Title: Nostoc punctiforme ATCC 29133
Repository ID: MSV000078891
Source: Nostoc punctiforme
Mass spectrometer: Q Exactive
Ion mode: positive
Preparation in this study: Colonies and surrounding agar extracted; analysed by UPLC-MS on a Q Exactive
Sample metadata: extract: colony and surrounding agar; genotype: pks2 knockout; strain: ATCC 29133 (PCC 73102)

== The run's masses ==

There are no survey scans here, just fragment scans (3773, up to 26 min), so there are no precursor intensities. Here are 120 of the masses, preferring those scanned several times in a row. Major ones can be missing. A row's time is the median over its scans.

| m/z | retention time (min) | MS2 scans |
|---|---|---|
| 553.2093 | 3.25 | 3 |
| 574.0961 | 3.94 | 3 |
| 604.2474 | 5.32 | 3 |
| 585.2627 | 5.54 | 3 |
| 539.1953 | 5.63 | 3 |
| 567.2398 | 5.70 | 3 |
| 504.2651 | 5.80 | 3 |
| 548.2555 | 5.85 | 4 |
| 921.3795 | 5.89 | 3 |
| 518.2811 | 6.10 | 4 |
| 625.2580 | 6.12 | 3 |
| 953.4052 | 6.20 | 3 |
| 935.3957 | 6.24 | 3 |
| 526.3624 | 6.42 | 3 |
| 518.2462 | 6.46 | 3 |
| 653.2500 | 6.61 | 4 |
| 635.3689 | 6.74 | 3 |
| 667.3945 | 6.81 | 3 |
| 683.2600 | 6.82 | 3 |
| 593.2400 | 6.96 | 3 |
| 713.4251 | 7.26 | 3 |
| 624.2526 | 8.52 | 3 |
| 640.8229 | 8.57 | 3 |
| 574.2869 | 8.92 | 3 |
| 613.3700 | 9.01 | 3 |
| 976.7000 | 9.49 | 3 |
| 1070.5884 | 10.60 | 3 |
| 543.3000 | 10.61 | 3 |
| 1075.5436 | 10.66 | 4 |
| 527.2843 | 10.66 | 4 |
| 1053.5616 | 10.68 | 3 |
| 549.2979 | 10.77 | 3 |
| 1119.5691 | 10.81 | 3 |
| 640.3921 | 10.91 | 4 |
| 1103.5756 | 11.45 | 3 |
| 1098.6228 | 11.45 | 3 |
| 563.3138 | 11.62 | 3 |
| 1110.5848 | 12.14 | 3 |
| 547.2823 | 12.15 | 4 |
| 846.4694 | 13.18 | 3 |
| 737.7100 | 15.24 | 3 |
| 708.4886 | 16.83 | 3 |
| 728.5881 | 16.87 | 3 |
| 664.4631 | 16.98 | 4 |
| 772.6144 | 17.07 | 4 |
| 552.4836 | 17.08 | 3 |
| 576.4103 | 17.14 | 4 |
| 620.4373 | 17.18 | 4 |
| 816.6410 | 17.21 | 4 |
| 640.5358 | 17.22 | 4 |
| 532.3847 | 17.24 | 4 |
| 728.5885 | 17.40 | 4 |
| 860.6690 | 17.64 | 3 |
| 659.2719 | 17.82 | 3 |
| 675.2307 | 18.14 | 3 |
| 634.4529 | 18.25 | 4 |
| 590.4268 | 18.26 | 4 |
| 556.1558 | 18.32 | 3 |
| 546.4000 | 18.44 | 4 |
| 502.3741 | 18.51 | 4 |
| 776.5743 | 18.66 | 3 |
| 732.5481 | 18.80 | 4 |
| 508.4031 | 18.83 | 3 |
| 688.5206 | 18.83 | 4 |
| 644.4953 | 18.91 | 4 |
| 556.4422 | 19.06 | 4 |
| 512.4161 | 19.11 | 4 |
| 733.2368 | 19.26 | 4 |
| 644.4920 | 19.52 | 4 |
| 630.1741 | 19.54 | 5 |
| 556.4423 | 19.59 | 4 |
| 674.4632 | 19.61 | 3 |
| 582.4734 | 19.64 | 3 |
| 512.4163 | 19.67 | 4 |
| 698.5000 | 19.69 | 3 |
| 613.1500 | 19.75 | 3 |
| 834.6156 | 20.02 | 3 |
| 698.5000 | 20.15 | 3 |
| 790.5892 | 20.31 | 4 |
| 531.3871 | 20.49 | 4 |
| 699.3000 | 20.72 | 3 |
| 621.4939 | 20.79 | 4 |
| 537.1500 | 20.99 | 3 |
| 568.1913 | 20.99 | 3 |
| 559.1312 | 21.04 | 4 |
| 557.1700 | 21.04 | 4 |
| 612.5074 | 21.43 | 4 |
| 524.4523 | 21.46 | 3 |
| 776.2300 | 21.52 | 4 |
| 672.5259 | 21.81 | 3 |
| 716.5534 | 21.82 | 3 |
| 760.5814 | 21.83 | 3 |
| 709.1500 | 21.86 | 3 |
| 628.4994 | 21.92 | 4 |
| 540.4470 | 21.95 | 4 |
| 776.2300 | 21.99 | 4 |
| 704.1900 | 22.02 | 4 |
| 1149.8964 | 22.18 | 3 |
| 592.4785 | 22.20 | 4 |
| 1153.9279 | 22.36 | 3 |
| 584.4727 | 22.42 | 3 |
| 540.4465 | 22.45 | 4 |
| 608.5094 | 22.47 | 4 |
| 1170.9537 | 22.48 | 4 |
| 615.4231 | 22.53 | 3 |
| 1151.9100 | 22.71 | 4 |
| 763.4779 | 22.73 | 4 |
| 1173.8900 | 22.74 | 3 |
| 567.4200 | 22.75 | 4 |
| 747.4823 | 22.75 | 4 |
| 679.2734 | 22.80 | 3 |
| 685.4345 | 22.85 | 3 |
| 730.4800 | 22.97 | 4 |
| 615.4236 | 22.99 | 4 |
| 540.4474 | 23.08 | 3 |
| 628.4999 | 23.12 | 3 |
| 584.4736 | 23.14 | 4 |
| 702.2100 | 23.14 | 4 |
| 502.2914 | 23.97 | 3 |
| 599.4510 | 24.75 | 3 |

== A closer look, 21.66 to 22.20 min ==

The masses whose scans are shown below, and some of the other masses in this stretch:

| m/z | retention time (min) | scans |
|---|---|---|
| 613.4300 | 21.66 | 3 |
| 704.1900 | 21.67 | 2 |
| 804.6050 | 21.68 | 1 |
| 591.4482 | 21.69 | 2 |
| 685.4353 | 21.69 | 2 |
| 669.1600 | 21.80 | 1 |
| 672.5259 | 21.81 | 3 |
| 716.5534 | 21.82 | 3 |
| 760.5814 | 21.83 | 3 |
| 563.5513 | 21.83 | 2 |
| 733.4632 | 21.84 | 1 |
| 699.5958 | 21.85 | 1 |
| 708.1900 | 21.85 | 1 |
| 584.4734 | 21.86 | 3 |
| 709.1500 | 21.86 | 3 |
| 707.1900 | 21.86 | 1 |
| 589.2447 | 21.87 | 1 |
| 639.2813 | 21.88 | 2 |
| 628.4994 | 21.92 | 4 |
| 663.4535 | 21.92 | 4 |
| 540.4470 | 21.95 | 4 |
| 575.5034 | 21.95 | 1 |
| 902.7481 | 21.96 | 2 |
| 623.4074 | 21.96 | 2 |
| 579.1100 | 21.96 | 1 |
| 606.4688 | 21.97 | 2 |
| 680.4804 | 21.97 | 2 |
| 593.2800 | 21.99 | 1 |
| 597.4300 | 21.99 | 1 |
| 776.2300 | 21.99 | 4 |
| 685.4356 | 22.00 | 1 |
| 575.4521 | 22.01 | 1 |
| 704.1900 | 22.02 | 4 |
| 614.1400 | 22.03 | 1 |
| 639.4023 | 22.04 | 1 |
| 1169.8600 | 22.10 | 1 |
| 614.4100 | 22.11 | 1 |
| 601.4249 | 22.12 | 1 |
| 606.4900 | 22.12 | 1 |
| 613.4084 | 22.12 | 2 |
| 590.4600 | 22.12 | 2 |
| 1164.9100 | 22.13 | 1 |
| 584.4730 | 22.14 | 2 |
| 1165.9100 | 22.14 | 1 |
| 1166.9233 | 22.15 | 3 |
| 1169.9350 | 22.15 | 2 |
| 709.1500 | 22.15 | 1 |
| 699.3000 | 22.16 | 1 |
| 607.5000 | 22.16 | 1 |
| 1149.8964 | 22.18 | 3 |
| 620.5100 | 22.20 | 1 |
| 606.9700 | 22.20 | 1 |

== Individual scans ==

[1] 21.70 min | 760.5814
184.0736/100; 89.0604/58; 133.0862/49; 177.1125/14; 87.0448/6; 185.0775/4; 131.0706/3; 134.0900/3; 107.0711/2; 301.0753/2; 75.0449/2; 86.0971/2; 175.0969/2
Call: phosphatidylcholine; PC 34:1; C42H82NO8P; [M+H]+.
Peaks:
- 184.0736 = C5H15NO4P+
- 87.0448 = C4H7O2+

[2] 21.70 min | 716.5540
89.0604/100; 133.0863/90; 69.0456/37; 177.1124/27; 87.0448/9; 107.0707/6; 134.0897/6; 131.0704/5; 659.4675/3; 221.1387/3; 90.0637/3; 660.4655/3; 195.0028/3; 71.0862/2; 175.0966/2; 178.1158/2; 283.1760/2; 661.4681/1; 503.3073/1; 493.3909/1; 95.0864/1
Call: Ion C36H78NO12+, likely [M+NH4]+ of C36H74O12; structure open. Class: Organooxygen compounds.
Peaks:
- 177.1124 = C8H17O4+
- 133.0863 = C6H13O3+
- 131.0704 = C6H11O3+
- 107.0707 = C4H11O3+
- 89.0604 = C4H9O2+
- 87.0448 = C4H7O2+
Candidates for C36H74O12 [M+NH4]+, with the chance of each:
- CCCCCCCCCCCCCCOCCOCCOCCOCCOCCOCCOCCOCCOCCOCCOCCO: 0.46
- not listed: 0.54

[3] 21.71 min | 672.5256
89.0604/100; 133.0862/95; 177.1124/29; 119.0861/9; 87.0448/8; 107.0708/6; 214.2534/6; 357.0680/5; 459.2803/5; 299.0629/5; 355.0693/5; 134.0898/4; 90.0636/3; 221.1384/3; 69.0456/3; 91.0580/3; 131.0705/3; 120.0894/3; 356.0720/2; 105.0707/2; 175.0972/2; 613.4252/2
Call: Ion C34H74NO11+, likely [M+NH4]+ of C34H70O11; structure open. Class: Organooxygen compounds.
Peaks:
- 459.2803 = C20H43O11+
- 214.2534 = C14H32N+
- 177.1124 = C8H17O4+
- 133.0862 = C6H13O3+
- 119.0861 = C9H11+
- 107.0708 = C4H11O3+
- 89.0604 = C4H9O2+
- 87.0448 = C4H7O2+
Candidates for C34H70O11 [M+NH4]+, with the chance of each:
- CCCCCCCCCCCCCCOCCOCCOCCOCCOCCOCCOCCOCCOCCOCCO: 0.28
- CCCCCCCCCCCCC(C)OCCOCCOCCOCCOCCOCCOCCOCCOCCOCCO (in silico): 0.05
- not listed: 0.67

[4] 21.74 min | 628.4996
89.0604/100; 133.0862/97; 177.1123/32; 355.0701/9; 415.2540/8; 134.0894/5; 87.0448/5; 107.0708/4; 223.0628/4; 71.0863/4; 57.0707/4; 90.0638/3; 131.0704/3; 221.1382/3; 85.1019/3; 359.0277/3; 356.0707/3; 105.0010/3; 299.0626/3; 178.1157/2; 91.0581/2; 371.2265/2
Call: Tentatively CCCCCCCCCCCCCCOCCOCCOCCOCCOCCOCCOCCOCCOCCO or a related isomer (C32H66O10, [M+NH4]+). Class: Organooxygen compounds.
Peaks:
- 415.2540 = C18H39O10+
- 177.1123 = C8H17O4+
- 133.0862 = C6H13O3+
- 107.0708 = C4H11O3+
- 89.0604 = C4H9O2+
- 87.0448 = C4H7O2+

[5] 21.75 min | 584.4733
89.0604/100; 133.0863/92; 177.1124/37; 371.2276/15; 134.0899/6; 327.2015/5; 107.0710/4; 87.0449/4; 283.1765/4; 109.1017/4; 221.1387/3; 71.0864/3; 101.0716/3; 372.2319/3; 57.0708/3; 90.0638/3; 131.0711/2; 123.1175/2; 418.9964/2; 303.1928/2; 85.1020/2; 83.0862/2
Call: Tentatively CCCCCCCCCCCCCCOCCOCCOCCOCCOCCOCCOCCOCCO or a related isomer (C30H62O9, [M+NH4]+). Class: Organooxygen compounds.
Peaks:
- 371.2276 = C16H35O9+
- 327.2015 = C14H31O8+
- 177.1124 = C8H17O4+
- 133.0863 = C6H13O3+
- 107.0710 = C4H11O3+
- 89.0604 = C4H9O2+
- 87.0449 = C4H7O2+

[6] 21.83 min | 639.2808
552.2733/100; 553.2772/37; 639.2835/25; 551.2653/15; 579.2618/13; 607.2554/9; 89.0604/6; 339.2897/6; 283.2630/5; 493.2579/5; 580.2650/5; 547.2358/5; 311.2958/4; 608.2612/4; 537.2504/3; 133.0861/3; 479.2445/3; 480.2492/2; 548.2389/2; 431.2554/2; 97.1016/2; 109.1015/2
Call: Neutral losses: C2H4O2 to 579.2618. By mass alone: 89.0604 C4H9O2+. Candidate ion formulas, none certain: C28H48O14P+ 0.16. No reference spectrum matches.

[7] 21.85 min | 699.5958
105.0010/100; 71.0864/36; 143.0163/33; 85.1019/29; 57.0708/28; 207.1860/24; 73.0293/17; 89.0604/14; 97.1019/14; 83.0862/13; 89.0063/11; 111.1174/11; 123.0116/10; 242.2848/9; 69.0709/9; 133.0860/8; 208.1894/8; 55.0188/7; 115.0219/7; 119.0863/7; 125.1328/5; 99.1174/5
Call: By mass alone: 125.1328 C9H17+, 119.0863 C9H11+, 111.1174 C8H15+, 97.1019 C7H13+, 89.0604 C4H9O2+, 85.1019 C6H13+, 83.0862 C6H11+, 73.0293 C3H5O2+, 71.0864 C5H11+, 69.0709 C5H9+, 57.0708 C4H9+, 55.0188 C3H3O+. No confident formula. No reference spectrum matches.

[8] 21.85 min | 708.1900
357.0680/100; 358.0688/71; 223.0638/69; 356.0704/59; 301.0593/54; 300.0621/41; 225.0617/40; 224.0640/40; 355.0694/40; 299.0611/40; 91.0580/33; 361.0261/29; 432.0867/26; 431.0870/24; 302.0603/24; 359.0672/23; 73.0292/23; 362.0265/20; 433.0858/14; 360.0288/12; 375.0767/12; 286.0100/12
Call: By mass alone: 73.0292 C3H5O2+. No confident formula. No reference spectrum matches.

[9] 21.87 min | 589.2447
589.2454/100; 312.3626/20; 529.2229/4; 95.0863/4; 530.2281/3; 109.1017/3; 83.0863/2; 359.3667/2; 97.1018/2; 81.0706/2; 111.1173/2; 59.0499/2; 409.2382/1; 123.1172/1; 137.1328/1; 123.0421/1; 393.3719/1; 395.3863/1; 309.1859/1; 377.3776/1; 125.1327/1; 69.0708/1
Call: By mass alone: 137.1328 C10H17+, 123.1172 C9H15+, 111.1173 C8H15+, 109.1017 C8H13+, 97.1018 C7H13+, 95.0863 C7H11+, 83.0863 C6H11+, 81.0706 C6H9+, 59.0499 C3H7O+. No confident formula. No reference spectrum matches.

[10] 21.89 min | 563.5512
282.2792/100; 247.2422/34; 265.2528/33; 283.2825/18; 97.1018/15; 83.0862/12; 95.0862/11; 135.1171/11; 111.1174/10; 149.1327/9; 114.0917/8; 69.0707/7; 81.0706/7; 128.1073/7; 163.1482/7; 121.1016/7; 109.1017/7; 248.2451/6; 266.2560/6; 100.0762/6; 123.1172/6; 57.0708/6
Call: Ion formula C36H71N2O2+; adduct and structure open. Class: Fatty Acyls.
Peaks:
- 282.2792 = C18H36NO+
- 265.2528 = C18H33O+
- 247.2422 = C18H31+
- 163.1482 = C12H19+
- 149.1327 = C11H17+
- 135.1171 = C10H15+
- 128.1073 = C7H14NO+
- 123.1172 = C9H15+
- 121.1016 = C9H13+
- 114.0917 = C6H12NO+
- 111.1174 = C8H15+
- 109.1017 = C8H13+
- 100.0762 = C5H10NO+
- 97.1018 = C7H13+
- 95.0862 = C7H11+
- 83.0862 = C6H11+
- 81.0706 = C6H9+
- 69.0707 = C5H9+
- 57.0708 = C4H9+

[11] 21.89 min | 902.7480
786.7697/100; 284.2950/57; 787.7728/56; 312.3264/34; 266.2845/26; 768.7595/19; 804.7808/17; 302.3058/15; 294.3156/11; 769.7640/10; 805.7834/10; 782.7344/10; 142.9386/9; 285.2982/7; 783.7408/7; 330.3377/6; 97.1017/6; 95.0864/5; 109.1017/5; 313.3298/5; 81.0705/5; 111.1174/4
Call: By mass alone: 97.1017 C7H13+, 95.0864 C7H11+. No confident formula. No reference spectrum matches.

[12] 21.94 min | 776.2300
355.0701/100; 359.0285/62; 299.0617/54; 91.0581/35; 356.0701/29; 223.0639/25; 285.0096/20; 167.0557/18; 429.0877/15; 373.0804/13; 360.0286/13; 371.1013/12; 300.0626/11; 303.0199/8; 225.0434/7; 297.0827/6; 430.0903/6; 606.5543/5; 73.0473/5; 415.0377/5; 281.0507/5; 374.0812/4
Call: Likely siloxane background ion.

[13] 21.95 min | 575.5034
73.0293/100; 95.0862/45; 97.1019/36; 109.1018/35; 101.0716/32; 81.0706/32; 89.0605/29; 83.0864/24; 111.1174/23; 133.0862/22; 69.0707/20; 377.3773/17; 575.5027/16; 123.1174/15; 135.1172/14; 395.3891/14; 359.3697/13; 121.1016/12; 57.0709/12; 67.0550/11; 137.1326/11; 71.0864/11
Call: Tentative composition C37H67O4+. Class: Glycerolipids.
Peaks:
- 575.5027 = C37H67O4+ (precursor)
- 395.3891 = C26H51O2+
- 377.3773 = C26H49O+
- 359.3697 = C26H47+
- 137.1326 = C10H17+
- 135.1172 = C10H15+
- 123.1174 = C9H15+
- 121.1016 = C9H13+
- 111.1174 = C8H15+
- 109.1018 = C8H13+
- 97.1019 = C7H13+
- 95.0862 = C7H11+
- 83.0864 = C6H11+
- 81.0706 = C6H9+
- 73.0293 = C3H5O2+
- 71.0864 = C5H11+
- 69.0707 = C5H9+
- 67.0550 = C5H7+
- 57.0709 = C4H9+

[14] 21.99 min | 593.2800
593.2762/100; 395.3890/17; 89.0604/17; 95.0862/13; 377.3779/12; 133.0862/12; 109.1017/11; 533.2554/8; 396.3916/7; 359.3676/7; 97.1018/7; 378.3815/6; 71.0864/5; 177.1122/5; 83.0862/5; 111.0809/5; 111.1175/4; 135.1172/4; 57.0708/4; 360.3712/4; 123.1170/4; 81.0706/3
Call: By mass alone: 135.1172 C10H15+, 123.1170 C9H15+, 111.1175 C8H15+, 109.1017 C8H13+, 97.1018 C7H13+, 95.0862 C7H11+, 89.0604 C4H9O2+, 83.0862 C6H11+, 81.0706 C6H9+, 71.0864 C5H11+, 57.0708 C4H9+. No confident formula. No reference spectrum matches.

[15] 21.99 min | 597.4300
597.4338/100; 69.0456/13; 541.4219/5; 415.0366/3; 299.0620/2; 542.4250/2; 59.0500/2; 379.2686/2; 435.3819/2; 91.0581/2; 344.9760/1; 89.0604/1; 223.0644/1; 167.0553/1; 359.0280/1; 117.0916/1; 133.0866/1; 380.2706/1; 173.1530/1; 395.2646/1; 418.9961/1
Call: Neutral losses: C6H10O5 to 435.3819. By mass alone: 89.0604 C4H9O2+, 69.0456 C3H5N2+, 59.0500 C3H7O+. No confident formula. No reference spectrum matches.

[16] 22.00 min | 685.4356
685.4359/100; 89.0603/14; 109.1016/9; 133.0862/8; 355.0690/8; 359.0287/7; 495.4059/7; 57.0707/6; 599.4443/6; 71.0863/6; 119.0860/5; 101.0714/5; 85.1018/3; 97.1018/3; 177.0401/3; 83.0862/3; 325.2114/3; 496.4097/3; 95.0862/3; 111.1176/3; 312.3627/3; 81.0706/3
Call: Ion formula C42H63NaO4P+; adduct and structure open. Another ion of the same compound would help confirm this.

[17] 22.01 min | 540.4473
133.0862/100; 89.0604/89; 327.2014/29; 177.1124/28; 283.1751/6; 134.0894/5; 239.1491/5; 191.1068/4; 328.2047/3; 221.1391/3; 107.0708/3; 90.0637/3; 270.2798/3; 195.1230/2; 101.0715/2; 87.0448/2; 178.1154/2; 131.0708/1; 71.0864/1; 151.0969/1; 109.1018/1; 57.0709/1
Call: Tentatively CCCCCCCCCCCCCCOCCOCCOCCOCCOCCOCCOCCO or a related isomer (C28H58O8, [M+NH4]+). Class: Organooxygen compounds.
Peaks:
- 327.2014 = C14H31O8+
- 283.1751 = C12H27O7+
- 239.1491 = C10H23O6+

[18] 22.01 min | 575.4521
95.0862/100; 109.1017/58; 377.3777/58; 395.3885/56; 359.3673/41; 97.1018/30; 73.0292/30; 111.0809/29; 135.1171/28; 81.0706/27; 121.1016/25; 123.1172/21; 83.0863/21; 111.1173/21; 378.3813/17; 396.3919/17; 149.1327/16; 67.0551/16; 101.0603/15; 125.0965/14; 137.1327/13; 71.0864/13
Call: Neutral losses: C6H12O6 to 395.3885. Candidate ion formulas, none certain: C32H63O8+ 0.56. The first would be C32H62O8 as [M+H]+. Under C32H63O8+: assigned ions: 395.3885 C26H51O2+, 377.3777 C26H49O+, 149.1327 C11H17+, 137.1327 C10H17+, 135.1171 C10H15+, 125.0965 C8H13O+, 123.1172 C9H15+, 121.1016 C9H13+, 111.1173 C8H15+, 111.0809 C7H11O+, 109.1017 C8H13+, 101.0603 C5H9O2+, 97.1018 C7H13+, 95.0862 C7H11+, 83.0863 C6H11+, 81.0706 C6H9+, 73.0292 C3H5O2+, 71.0864 C5H11+, 67.0551 C5H7+. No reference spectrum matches.

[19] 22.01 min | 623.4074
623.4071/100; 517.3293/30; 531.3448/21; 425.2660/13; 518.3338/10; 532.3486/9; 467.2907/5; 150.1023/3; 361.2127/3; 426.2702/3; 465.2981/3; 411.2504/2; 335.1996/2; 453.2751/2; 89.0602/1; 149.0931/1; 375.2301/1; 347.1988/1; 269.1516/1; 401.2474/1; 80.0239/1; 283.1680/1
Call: Ion C40H56NaO4+, likely [M+Na]+ of C40H56O4; structure open. Class: Prenol lipids.
Peaks:
- 623.4071 = C40H56NaO4+ (precursor)
- 531.3448 = C33H48NaO4+
- 517.3293 = C32H46NaO4+
- 465.2981 = C28H42NaO4+
- 425.2660 = C25H38NaO4+
- 411.2504 = C24H36NaO4+
- 335.1996 = C21H28NaO2+
Candidates for C40H56O4 [M+Na]+, with the chance of each:
- violaxanthin, CC(C=CC=C(C)C=CC12OC1(C)CC(O)CC2(C)C)=CC=CC=C(C)C=CC=C(C)C=CC12OC1(C)CC(O)CC2(C)C: 0.06
- capsorubin, CC(C=CC=C(C)C=CC(=O)C1(C)CC(O)CC1(C)C)=CC=CC=C(C)C=CC=C(C)C=CC(=O)C1(C)CC(O)CC1(C)C: 0.05
- 9'-cis-neoxanthin, CC(C=C=C1C(C)(C)CC(O)CC1(C)O)=CC=CC(C)=CC=CC=C(C)C=CC=C(C)C=CC12OC1(C)CC(O)CC2(C)C: 0.04
- not listed: 0.85

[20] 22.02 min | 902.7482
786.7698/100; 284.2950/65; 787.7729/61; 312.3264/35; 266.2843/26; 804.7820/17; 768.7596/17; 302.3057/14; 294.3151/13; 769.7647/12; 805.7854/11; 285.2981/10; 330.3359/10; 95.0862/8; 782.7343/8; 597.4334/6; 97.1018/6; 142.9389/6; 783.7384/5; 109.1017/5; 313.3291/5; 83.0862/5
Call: By mass alone: 109.1017 C8H13+, 97.1018 C7H13+, 95.0862 C7H11+, 83.0862 C6H11+. No confident formula. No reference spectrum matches.

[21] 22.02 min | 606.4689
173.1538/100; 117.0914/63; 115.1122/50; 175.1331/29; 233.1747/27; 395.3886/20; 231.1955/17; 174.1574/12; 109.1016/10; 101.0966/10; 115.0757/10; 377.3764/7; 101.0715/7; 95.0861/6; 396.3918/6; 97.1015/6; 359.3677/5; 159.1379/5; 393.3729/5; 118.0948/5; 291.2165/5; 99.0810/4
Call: By mass alone: 109.1016 C8H13+, 101.0715 C4H9N2O+, 97.1015 C7H13+, 95.0861 C7H11+. No confident formula. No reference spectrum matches.

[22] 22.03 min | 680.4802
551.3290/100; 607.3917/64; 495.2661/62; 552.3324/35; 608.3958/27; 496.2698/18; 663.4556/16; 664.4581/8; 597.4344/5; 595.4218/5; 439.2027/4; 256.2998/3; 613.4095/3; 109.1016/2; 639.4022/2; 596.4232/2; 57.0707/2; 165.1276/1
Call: [M+NH4]+ of C42H63O4P, probably Tris(2,4-di-tert-butylphenyl)phosphate, CC(C)(C)c1ccc(OP(=O)(Oc2ccc(C(C)(C)C)cc2C(C)(C)C)Oc2ccc(C(C)(C)C)cc2C(C)(C)C)c(C(C)(C)C)c1. Class: Organic phosphoric acids and derivatives.
Peaks:
- 663.4556 = C42H64O4P+
- 607.3917 = C38H56O4P+
- 551.3290 = C34H48O4P+
- 495.2661 = C30H40O4P+
- 439.2027 = C26H32O4P+
Candidates for C42H63O4P [M+NH4]+, with the chance of each:
- Tris(2,4-di-tert-butylphenyl)phosphate, CC(C)(C)c1ccc(OP(=O)(Oc2ccc(C(C)(C)C)cc2C(C)(C)C)Oc2ccc(C(C)(C)C)cc2C(C)(C)C)c(C(C)(C)C)c1: 0.79
- not listed: 0.21

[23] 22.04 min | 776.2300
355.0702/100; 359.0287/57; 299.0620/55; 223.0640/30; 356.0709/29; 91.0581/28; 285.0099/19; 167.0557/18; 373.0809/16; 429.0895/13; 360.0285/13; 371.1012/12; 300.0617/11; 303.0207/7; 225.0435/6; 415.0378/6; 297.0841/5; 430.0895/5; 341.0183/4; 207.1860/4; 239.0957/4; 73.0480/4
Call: Likely siloxane background ion.

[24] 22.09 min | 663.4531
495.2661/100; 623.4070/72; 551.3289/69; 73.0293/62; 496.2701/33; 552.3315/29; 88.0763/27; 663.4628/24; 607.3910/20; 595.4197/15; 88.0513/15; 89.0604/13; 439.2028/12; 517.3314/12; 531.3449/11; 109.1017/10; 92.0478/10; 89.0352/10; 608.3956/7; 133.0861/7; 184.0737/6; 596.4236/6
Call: Ion C42H64O4P+, likely [M+H]+ of C42H63O4P; structure open.

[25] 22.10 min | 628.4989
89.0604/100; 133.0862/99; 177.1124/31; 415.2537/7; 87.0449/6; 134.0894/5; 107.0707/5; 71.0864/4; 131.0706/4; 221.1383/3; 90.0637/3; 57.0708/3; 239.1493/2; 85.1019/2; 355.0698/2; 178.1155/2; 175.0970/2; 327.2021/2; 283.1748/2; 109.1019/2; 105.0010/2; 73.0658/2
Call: Tentatively CCCCCCCCCCCCCCOCCOCCOCCOCCOCCOCCOCCOCCOCCO or a related isomer (C32H66O10, [M+NH4]+). Class: Organooxygen compounds.
Peaks:
- 415.2537 = C18H39O10+
- 177.1124 = C8H17O4+
- 133.0862 = C6H13O3+
- 107.0707 = C4H11O3+
- 89.0604 = C4H9O2+
- 87.0449 = C4H7O2+
- 71.0864 = C5H11+

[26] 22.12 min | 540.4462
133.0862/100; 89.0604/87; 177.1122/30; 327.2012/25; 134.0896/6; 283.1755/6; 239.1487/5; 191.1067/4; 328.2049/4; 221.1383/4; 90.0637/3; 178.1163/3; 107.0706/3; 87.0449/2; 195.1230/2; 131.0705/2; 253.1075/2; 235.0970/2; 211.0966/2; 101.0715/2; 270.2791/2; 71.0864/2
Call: Tentatively CCCCCCCCCCCCCCOCCOCCOCCOCCOCCOCCOCCO or a related isomer (C28H58O8, [M+NH4]+). Class: Organooxygen compounds.
Peaks:
- 327.2012 = C14H31O8+
- 283.1755 = C12H27O7+
- 239.1487 = C10H23O6+
- 191.1067 = C12H15O2+

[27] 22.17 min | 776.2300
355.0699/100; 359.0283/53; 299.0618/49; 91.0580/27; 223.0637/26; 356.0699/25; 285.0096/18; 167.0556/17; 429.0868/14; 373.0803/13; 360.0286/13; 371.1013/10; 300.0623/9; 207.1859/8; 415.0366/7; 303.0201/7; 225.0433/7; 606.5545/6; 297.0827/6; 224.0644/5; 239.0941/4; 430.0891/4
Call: Likely siloxane background ion.

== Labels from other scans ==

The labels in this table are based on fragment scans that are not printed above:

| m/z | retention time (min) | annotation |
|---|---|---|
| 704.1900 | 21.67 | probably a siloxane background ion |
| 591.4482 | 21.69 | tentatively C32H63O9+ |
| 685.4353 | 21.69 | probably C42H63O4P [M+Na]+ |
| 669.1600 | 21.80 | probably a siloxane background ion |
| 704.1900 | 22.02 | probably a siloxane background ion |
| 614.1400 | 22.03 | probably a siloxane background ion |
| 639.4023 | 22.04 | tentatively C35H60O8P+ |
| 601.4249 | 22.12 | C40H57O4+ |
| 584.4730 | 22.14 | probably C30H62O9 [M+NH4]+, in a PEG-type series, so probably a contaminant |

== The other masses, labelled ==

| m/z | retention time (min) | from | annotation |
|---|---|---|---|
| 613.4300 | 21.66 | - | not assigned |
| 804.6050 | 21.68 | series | likely an ethoxylated polymer, in a series 44.026 Da apart in neutral mass |
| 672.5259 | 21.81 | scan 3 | probably C34H70O11 [M+NH4]+, in a PEG-type series, so probably a contaminant |
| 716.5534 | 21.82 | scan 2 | probably C36H74O12 [M+NH4]+, in a PEG-type series, so probably a contaminant |
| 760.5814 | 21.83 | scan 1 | PC 34:1, C42H82NO8P [M+H]+, though it lies in a PEG-type series |
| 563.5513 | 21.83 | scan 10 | C36H71N2O2+ |
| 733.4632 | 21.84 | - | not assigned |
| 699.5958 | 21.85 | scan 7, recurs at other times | not assigned (perhaps background, or a peak's tail) |
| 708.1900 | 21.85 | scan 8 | not assigned |
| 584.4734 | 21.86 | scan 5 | tentatively CCCCCCCCCCCCCCOCCOCCOCCOCCOCCOCCOCCOCCO or an isomer, C30H62O9 [M+NH4]+, usually a lab contaminant |
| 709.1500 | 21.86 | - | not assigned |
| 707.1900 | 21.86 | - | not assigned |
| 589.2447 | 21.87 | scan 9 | not assigned |
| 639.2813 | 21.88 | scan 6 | not assigned |
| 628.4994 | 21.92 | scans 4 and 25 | tentatively CCCCCCCCCCCCCCOCCOCCOCCOCCOCCOCCOCCOCCOCCO or an isomer, C32H66O10 [M+NH4]+, usually a lab contaminant |
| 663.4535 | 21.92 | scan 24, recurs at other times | probably C42H63O4P [M+H]+ (perhaps background, or a peak's tail) |
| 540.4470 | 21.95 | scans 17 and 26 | tentatively CCCCCCCCCCCCCCOCCOCCOCCOCCOCCOCCOCCO or an isomer, C28H58O8 [M+NH4]+, usually a lab contaminant |
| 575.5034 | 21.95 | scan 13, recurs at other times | tentatively C37H67O4+ (perhaps background, or a peak's tail) |
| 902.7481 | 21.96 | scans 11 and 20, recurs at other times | not assigned (perhaps background, or a peak's tail) |
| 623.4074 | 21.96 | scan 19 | probably C40H56O4 [M+Na]+ |
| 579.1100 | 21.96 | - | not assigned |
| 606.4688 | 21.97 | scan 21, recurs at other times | not assigned (perhaps background, or a peak's tail) |
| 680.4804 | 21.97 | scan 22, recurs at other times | likely Tris(2,4-di-tert-butylphenyl)phosphate, C42H63O4P [M+NH4]+, usually a lab contaminant (perhaps background, or a peak's tail) |
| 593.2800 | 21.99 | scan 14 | not assigned |
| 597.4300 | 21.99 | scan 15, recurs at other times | not assigned (perhaps background, or a peak's tail) |
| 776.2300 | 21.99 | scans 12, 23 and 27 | probably a siloxane background ion |
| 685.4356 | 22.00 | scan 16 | probably C42H63NaO4P+ |
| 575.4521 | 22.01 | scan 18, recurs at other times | not assigned (perhaps background, or a peak's tail) |
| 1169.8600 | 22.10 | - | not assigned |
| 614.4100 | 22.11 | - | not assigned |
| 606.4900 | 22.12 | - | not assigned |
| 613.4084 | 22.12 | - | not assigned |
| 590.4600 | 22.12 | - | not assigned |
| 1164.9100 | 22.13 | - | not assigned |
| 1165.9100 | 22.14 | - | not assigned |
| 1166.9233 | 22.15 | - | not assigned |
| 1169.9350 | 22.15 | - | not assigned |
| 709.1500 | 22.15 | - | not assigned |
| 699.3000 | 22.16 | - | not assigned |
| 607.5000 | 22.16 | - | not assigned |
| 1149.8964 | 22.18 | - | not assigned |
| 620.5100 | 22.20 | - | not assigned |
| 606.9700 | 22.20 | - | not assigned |